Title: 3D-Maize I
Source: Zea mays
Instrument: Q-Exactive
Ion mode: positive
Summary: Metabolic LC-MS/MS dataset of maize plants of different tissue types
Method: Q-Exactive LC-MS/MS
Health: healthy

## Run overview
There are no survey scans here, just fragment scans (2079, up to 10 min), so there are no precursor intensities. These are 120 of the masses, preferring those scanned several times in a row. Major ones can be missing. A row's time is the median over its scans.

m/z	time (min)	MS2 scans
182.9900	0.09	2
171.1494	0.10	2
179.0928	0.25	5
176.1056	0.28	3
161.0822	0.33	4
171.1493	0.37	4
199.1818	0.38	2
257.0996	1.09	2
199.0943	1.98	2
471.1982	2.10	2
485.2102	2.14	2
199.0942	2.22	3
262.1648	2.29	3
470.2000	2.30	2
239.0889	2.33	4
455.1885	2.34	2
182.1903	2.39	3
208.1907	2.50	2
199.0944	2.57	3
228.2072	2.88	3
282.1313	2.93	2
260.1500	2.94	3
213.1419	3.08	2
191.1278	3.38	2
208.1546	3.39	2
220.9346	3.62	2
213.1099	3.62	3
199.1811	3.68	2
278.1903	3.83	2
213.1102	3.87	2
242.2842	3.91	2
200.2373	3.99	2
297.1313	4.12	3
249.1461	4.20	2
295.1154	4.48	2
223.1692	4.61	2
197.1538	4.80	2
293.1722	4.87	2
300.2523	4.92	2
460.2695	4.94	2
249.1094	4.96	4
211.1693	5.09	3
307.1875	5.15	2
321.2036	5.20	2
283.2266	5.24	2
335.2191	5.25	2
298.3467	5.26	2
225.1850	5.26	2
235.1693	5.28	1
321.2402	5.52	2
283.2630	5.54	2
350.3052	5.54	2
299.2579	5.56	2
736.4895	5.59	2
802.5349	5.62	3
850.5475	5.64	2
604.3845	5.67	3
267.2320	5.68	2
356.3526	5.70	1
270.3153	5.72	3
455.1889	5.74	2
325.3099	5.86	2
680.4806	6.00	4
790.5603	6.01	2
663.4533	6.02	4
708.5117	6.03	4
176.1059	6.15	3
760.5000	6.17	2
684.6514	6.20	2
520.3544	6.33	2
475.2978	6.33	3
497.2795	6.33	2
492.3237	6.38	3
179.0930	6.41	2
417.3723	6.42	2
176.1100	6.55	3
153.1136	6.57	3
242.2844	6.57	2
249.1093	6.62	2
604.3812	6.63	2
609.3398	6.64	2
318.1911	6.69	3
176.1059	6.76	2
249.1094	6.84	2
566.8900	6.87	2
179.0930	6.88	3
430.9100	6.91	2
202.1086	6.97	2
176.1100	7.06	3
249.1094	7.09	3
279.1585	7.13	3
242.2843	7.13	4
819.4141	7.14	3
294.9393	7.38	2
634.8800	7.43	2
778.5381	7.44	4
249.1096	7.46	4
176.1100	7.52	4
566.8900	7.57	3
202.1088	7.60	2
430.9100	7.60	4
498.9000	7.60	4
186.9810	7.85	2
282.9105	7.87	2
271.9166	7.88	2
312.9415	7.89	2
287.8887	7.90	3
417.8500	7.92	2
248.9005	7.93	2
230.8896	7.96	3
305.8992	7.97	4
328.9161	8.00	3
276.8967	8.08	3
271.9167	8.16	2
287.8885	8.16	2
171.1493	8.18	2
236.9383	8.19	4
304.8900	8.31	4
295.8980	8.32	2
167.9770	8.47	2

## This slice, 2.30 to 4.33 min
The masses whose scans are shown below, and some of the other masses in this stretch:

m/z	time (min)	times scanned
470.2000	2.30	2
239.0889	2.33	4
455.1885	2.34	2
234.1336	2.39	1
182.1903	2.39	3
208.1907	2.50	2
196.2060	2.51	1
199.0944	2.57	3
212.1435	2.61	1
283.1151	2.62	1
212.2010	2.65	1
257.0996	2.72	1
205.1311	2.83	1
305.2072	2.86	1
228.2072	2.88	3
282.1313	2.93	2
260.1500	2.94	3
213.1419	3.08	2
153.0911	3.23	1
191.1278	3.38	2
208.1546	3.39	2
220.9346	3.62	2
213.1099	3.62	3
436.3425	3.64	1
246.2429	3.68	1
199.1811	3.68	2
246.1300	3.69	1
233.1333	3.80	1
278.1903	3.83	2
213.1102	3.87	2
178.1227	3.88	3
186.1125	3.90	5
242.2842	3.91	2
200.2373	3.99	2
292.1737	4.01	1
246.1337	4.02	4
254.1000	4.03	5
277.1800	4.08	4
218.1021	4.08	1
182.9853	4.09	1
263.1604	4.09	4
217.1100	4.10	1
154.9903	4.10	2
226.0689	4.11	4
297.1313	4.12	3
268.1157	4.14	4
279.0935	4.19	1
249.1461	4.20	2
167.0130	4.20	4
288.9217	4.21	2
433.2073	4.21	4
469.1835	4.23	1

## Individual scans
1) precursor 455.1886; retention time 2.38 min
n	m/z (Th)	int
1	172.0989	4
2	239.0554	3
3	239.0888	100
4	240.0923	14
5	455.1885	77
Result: The ion is C20H32NaO10+. This ion alone may not settle the call. Confidence 0.93.
Assigned peaks:
  239.0888 C10H16NaO5+
  455.1885 precursor

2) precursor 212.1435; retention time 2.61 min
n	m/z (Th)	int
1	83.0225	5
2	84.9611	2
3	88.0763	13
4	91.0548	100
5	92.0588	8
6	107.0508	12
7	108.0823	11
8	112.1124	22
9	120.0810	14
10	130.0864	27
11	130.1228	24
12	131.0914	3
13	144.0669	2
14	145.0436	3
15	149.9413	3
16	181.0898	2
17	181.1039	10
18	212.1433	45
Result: [M+H]+ of C15H17N, probably dibemethine, CN(Cc1ccccc1)Cc1ccccc1. Confidence 0.75. Likely class: Benzene and substituted derivatives.
Assigned peaks:
  91.0548 C7H7+ benzyl/tropylium
  112.1124 C7H14N+
  120.0810 C8H10N+ (*N(C)Cc1ccccc1)
  212.1433 precursor
Chance of each structure for C15H17N [M+H]+:
  dibemethine, CN(Cc1ccccc1)Cc1ccccc1 (75%)
  other (25%)

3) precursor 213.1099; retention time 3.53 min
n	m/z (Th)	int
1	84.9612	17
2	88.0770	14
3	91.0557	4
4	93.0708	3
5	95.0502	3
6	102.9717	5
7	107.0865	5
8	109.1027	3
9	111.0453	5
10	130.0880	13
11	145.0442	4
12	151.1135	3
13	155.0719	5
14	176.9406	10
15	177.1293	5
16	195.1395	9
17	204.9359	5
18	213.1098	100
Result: Ion formula probably C9H18NaO4+. This ion alone may not settle the call.

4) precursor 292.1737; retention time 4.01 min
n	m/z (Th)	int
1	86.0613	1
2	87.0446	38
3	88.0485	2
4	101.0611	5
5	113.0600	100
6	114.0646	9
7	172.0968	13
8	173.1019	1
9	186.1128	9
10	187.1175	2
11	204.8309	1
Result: Ion formula probably C13H26NO6+. Confidence 0.66.
Assigned peaks:
  87.0446 C4H7O2+
  101.0611 C5H9O2+
  113.0600 C6H9O2+
  172.0968 C8H14NO3+
  186.1128 C9H16NO3+

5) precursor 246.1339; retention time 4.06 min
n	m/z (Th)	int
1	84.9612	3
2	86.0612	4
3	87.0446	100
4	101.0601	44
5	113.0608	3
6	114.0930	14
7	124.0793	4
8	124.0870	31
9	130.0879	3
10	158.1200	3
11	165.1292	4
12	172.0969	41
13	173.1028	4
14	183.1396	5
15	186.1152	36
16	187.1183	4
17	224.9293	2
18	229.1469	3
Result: Ion formula probably C11H20NO5+. This ion alone may not settle the call. Confidence 0.57.
Assigned peaks:
  87.0446 C4H7O2+
  101.0601 C5H9O2+
  172.0969 C8H14NO3+ (loss of C3H6O2)

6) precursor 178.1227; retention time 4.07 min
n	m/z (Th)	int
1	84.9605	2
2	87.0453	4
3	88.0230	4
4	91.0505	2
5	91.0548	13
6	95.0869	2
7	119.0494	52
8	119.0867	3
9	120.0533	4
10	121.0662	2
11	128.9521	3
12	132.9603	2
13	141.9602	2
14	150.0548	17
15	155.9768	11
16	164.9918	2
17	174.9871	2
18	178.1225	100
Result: The ion is C11H16NO+. Confidence 0.99.
Assigned peaks:
  91.0548 C7H7+ (loss of C4H9NO)
  119.0494 C8H7O+ (loss of C3H9N)
  119.0867 C9H11+ (loss of C2H5NO)
  121.0662 C8H9O+ (loss of C3H7N)
  178.1225 precursor
Chance of each structure for C11H16NO [M]+:
  [(E)-2-(4-hydroxyphenyl)ethenyl]-trimethylazanium, C[N+](C)(C)C=Cc1ccc(O)cc1 (10%)
  trimethyl(phenacyl)azanium, C[N+](C)(C)CC(=O)c1ccccc1 (4%)
  other (86%)

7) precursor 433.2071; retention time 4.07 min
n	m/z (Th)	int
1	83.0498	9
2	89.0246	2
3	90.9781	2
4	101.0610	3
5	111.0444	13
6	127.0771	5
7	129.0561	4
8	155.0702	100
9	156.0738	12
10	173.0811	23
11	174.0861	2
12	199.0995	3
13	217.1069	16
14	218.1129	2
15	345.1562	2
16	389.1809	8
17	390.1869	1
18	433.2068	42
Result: Tentatively 1,4,7,14,17,20-hexaoxacyclohexacosane-8,13,21,26-tetrone, O=C1CCCCC(=O)OCCOCCOC(=O)CCCCC(=O)OCCOCCO1 (C20H32O10, [M+H]+). Confidence 0.67. Likely class: Carboxylic acids and derivatives.
Assigned peaks:
  83.0498 C5H7O+
  111.0444 C6H7O2+
  155.0702 C8H11O3+
  173.0811 C8H13O4+
  217.1069 C10H17O5+
  389.1809 C18H29O9+ (loss of C2H4O)
  433.2068 precursor
Chance of each structure for C20H32O10 [M+H]+:
  1,4,7,14,17,20-hexaoxacyclohexacosane-8,13,21,26-tetrone, O=C1CCCCC(=O)OCCOCCOC(=O)CCCCC(=O)OCCOCCO1 (67%)
  other (33%)

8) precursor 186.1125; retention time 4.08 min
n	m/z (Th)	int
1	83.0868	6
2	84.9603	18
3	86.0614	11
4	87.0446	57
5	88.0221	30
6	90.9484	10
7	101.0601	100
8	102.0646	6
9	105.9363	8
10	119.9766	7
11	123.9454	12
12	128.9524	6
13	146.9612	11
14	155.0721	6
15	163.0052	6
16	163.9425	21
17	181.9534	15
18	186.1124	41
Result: Ion formula probably C9H16NO3+. Confidence 0.78.
Assigned peaks:
  83.0868 C6H11+
  87.0446 C4H7O2+ (loss of C5H9NO)
  101.0601 C5H9O2+ (loss of C4H7NO)
  186.1124 precursor

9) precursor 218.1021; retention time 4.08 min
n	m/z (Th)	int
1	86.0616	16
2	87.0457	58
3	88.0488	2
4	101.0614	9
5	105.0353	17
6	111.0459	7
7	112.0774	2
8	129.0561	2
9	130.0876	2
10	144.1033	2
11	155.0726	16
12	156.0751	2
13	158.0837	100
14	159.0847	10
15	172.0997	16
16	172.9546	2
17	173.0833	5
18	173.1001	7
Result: Ion formula probably C9H16NO5+. This spectrum alone may not be enough to confirm it. Some main peaks are unassigned, so the spectrum may be mixed.

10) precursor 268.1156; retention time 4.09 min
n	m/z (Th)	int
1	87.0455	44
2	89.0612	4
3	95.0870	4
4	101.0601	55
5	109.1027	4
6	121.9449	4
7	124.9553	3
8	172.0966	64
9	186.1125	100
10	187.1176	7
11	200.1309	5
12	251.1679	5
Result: C11H19NNaO5+; most likely C11H19NO5 as [M+Na]+. No structure assigned. Confidence 0.85. Likely class: Carboxylic acids and derivatives. This ion alone may not settle the call.
Assigned peaks:
  101.0601 C5H9O2+
  172.0966 C8H14NO3+ (loss of C3H5NaO2)
  186.1125 C9H16NO3+ (loss of C2H3NaO2)

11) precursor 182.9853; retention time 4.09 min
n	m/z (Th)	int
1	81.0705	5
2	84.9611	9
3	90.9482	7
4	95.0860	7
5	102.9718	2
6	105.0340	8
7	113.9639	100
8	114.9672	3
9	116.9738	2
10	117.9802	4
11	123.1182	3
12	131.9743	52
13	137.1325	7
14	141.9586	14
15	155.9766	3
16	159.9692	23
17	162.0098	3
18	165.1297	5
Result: Likely inorganic or metal-containing ion. Confidence 0.80.

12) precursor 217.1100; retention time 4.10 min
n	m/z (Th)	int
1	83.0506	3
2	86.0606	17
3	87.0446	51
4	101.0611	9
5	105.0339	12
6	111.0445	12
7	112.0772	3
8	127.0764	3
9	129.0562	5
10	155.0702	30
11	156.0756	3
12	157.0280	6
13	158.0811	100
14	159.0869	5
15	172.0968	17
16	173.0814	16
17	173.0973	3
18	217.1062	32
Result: By mass alone: 86.0606 C4H8NO+.

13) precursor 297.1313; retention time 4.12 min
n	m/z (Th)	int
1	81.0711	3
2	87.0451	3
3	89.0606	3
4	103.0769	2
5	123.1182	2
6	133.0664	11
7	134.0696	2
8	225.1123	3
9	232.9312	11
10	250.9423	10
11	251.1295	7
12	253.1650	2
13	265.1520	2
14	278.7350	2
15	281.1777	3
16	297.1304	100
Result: By mass alone: 89.0606 C4H9O2+, 87.0451 C4H7O2+. Commonly read as 89.0606 (polyethylene glycol unit), though other structures fit.

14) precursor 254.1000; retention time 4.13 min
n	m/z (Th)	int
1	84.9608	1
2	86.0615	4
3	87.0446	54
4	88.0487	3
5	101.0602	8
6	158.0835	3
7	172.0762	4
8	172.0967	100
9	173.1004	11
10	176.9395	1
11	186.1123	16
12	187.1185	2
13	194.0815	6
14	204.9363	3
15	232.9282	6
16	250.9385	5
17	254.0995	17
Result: Tentatively 2-[acetyl(2-acetyloxyethyl)amino]ethyl acetate, CC(=O)OCCN(CCOC(C)=O)C(C)=O (C10H17NO5, [M+Na]+). Confidence 0.64.
Assigned peaks:
  87.0446 C4H7O2+
  101.0602 C5H9O2+
  172.0967 C8H14NO3+ (loss of C2H3NaO2)
  186.1123 C9H16NO3+ (loss of CHNaO2)
  194.0815 C10H12NO3+
  254.0995 precursor
Chance of each structure for C10H17NO5 [M+Na]+:
  2-[acetyl(2-acetyloxyethyl)amino]ethyl acetate, CC(=O)OCCN(CCOC(C)=O)C(C)=O (64%)
  other (36%)

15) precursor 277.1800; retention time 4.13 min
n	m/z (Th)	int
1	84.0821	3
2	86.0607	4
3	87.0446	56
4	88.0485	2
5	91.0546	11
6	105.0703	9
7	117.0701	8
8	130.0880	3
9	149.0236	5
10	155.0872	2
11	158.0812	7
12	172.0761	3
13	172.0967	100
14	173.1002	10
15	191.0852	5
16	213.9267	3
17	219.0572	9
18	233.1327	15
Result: Ion formula probably C17H25O3+. This spectrum alone may not be enough to confirm it. Some main peaks are unassigned, so the spectrum may be mixed.

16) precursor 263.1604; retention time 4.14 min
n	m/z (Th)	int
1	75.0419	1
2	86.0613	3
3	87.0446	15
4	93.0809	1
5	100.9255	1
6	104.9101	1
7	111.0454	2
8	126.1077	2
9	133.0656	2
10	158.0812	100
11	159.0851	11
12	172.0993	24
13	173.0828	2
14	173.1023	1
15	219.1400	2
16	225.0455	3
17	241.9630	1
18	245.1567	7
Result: Ion formula probably C11H23N2O5+. A better scan would help confirm this. Confidence 0.78.
Assigned peaks:
  87.0446 C4H7O2+
  158.0812 C7H12NO3+
  172.0993 C11H12N2+•

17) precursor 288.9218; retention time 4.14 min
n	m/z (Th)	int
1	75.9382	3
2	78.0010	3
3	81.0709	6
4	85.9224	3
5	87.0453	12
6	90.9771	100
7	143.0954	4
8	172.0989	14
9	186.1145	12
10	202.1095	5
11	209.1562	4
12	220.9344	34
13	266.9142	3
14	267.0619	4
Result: Likely inorganic or metal-containing ion. A better scan would help confirm this. Confidence 0.78.

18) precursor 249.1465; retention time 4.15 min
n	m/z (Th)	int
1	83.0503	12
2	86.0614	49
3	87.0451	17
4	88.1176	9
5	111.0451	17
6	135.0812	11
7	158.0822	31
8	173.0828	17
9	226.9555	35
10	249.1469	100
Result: The ion is C13H22NaO3+. This ion alone may not settle the call.

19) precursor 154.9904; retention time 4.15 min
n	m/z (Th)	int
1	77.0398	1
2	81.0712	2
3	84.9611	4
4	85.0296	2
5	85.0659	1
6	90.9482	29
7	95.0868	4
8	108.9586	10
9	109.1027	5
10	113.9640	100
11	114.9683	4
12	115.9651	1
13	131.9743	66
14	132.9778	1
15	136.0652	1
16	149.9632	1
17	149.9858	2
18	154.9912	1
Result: Probably not a sample metabolite as such: iron adduct ion, FeC4H7N2O+. Confidence 0.92.

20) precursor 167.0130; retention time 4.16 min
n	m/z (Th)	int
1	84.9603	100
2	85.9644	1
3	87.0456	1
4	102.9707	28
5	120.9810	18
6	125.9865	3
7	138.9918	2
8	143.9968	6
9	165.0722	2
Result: Likely inorganic or metal-containing ion. Confidence 0.80.

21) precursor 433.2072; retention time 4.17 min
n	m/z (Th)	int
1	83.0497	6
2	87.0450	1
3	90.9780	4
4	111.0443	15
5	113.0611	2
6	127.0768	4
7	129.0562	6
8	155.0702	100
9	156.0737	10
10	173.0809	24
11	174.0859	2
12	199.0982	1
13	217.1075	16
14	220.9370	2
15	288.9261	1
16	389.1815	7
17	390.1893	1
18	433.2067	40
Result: Tentatively 1,4,7,14,17,20-hexaoxacyclohexacosane-8,13,21,26-tetrone, O=C1CCCCC(=O)OCCOCCOC(=O)CCCCC(=O)OCCOCCO1 (C20H32O10, [M+H]+). Confidence 0.67. Likely class: Carboxylic acids and derivatives.
Assigned peaks:
  83.0497 C5H7O+
  111.0443 C6H7O2+
  127.0768 C7H11O2+
  155.0702 C8H11O3+
  173.0809 C8H13O4+
  217.1075 C10H17O5+
  389.1815 C18H29O9+ (loss of C2H4O)
  433.2067 precursor
Chance of each structure for C20H32O10 [M+H]+:
  1,4,7,14,17,20-hexaoxacyclohexacosane-8,13,21,26-tetrone, O=C1CCCCC(=O)OCCOCCOC(=O)CCCCC(=O)OCCOCCO1 (67%)
  other (33%)

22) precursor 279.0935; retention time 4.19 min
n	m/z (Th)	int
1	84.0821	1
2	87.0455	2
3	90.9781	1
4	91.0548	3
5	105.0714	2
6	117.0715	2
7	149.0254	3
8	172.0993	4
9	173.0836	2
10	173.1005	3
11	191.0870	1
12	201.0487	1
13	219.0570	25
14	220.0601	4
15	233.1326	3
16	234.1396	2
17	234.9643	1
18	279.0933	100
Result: Ion formula probably C18H16OP+. A better scan would help confirm this.

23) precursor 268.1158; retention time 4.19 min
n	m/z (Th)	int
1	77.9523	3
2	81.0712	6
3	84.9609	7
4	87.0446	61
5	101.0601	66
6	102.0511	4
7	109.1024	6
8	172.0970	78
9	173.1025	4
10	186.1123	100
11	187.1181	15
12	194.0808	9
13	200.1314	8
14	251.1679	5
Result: C11H19NNaO5+; most likely C11H19NO5 as [M+Na]+. No structure assigned. Confidence 0.85. Likely class: Carboxylic acids and derivatives. This ion alone may not settle the call.
Assigned peaks:
  87.0446 C4H7O2+
  101.0601 C5H9O2+
  109.1024 C8H13+
  172.0970 C8H14NO3+ (loss of C3H5NaO2)
  186.1123 C9H16NO3+ (loss of C2H3NaO2)

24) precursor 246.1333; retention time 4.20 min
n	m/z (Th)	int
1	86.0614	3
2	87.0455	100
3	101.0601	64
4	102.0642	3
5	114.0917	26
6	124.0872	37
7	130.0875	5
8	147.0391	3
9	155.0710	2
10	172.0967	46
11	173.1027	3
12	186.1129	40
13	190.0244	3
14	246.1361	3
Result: C11H20NO5+; most likely C11H19NO5 as [M+H]+. No structure assigned. Confidence 0.91. Likely class: Carboxylic acids and derivatives.
Assigned peaks:
  101.0601 C5H9O2+
  114.0917 C6H12NO+
  130.0875 C6H12NO2+
  172.0967 C8H14NO3+ (loss of C3H6O2)
  186.1129 C9H16NO3+ (loss of C2H4O2)
  246.1361 precursor
Chance of each structure for C11H19NO5 [M+H]+:
  CCC(=O)OCCN(CCOC(C)=O)C(C)=O (in silico) (14%)
  CCC(=O)N(CCOC(C)=O)CCOC(C)=O (in silico) (5%)
  other (81%)

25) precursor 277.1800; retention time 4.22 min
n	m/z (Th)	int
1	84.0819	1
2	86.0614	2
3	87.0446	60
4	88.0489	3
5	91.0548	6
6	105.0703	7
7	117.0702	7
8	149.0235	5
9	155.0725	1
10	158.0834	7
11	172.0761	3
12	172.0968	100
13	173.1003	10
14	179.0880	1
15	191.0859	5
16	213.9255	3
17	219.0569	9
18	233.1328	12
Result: Ion formula probably C17H25O3+. A better scan would help confirm this. Some main peaks are unassigned, so the spectrum may be mixed.

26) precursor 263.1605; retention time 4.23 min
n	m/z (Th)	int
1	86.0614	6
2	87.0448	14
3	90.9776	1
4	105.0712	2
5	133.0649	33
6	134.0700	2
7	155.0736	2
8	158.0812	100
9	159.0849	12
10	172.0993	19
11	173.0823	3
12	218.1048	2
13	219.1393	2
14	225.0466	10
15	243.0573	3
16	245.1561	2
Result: Ion formula probably C11H23N2O5+. A better scan would help confirm this. Confidence 0.78.
Assigned peaks:
  86.0614 C4H8NO+
  87.0448 C4H7O2+
  133.0649 C9H9O+
  158.0812 C7H12NO3+
  172.0993 C11H12N2+•

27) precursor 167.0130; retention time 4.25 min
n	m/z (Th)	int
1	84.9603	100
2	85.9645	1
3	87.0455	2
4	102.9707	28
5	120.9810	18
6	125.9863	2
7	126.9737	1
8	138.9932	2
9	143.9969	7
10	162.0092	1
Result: Likely inorganic or metal-containing ion. Confidence 0.80.

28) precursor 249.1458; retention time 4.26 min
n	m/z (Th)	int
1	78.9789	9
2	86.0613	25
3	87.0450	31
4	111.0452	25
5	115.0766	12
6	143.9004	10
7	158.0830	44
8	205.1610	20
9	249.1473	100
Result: Losses from the precursor: C3H9NO2 to 158.0830. By mass alone: 111.0452 C6H7O2+, 87.0450 C4H7O2+.

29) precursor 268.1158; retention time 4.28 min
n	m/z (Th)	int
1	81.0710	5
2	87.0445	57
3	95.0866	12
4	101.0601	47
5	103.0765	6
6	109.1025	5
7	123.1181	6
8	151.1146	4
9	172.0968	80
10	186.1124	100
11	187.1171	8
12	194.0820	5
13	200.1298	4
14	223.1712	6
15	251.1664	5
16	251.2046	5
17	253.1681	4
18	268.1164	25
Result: C11H19NNaO5+; most likely C11H19NO5 as [M+Na]+. No structure assigned. This ion alone may not settle the call. Confidence 0.82.
Assigned peaks:
  81.0710 C6H9+
  87.0445 C4H7O2+
  95.0866 C7H11+
  101.0601 C5H9O2+
  103.0765 C5H11O2+
  109.1025 C8H13+
  123.1181 C9H15+
  172.0968 C8H14NO3+ (loss of C3H5NaO2)
  186.1124 C9H16NO3+ (loss of C2H3NaO2)
  194.0820 C10H12NO3+
  200.1298 C10H18NO3+ (loss of CHNaO2)
  268.1164 precursor

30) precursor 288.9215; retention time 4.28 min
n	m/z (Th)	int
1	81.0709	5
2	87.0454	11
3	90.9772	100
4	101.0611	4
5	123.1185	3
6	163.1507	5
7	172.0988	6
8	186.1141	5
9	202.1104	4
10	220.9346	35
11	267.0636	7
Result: Likely inorganic or metal-containing ion. Confidence 0.80.

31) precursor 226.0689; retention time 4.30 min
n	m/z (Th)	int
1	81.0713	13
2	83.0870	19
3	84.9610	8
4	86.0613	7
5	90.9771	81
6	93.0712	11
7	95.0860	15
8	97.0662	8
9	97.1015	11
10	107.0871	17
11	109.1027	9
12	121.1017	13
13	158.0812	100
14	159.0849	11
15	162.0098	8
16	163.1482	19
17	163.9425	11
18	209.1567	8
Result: Unknown.

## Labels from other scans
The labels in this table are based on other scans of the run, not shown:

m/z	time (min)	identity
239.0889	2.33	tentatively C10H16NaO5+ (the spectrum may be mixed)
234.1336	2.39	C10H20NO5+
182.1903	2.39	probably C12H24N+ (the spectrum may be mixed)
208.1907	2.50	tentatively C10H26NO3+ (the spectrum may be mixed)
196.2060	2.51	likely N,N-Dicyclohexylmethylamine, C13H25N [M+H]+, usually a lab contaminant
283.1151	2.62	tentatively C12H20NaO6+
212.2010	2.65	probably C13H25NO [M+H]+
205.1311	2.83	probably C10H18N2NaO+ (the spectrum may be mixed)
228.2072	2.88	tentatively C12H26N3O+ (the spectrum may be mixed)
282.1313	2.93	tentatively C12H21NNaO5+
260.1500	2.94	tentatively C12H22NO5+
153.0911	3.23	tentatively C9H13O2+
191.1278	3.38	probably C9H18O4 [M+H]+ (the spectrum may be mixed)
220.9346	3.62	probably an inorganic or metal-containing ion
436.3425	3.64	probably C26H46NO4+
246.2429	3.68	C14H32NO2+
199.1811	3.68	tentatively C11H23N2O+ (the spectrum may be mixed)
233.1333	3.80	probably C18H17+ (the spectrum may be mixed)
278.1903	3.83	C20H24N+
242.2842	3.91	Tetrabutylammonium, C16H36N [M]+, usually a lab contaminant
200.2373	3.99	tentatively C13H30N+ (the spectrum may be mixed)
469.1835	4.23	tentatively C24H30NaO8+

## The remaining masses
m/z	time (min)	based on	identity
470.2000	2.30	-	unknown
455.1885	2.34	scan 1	probably C20H32NaO10+
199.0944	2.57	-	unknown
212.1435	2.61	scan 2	likely dibemethine, C15H17N [M+H]+
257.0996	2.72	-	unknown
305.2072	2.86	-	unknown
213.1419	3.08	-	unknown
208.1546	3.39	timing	probably [M+NH4]+ of the molecule that gives 191.1278 (C9H18O4)
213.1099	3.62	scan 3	tentatively C9H18NaO4+
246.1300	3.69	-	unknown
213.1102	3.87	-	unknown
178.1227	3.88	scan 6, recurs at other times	C11H16NO+ (perhaps background, or a peak's tail)
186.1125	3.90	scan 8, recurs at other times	tentatively C9H16NO3+ (perhaps background, or a peak's tail)
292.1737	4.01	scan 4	tentatively C13H26NO6+
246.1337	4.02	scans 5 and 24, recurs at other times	probably C11H19NO5 [M+H]+ (perhaps background, or a peak's tail)
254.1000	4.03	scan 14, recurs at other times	tentatively 2-[acetyl(2-acetyloxyethyl)amino]ethyl acetate, C10H17NO5 [M+Na]+, usually a lab contaminant (perhaps background, or a peak's tail)
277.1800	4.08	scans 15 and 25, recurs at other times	tentatively C17H25O3+ (the spectrum may be mixed) (perhaps background, or a peak's tail)
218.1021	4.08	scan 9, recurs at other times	tentatively C9H16NO5+ (the spectrum may be mixed) (perhaps background, or a peak's tail)
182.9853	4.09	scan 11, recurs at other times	probably an inorganic or metal-containing ion (perhaps background, or a peak's tail)
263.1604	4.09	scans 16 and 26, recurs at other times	tentatively C11H23N2O5+ (perhaps background, or a peak's tail)
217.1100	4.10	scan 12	unknown
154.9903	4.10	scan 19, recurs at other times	probably an iron adduct ion (perhaps background, or a peak's tail)
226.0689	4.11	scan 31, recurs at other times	unknown (perhaps background, or a peak's tail)
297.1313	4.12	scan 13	unknown
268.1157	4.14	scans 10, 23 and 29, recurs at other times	probably C11H19NO5 [M+Na]+ (perhaps background, or a peak's tail)
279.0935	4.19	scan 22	tentatively C18H16OP+
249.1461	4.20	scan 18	probably C13H22NaO3+
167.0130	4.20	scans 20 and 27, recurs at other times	probably an inorganic or metal-containing ion (perhaps background, or a peak's tail)
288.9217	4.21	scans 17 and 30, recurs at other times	probably an inorganic or metal-containing ion (perhaps background, or a peak's tail)
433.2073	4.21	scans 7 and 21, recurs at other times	tentatively 1,4,7,14,17,20-hexaoxacyclohexacosane-8,13,21,26-tetrone, C20H32O10 [M+H]+, usually a lab contaminant (perhaps background, or a peak's tail)

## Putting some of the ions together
- At 3.38 min, 2 masses probably come from one molecule, C9H18O4: 191.1278 [M+H]+ and 208.1546 [M+NH4]+.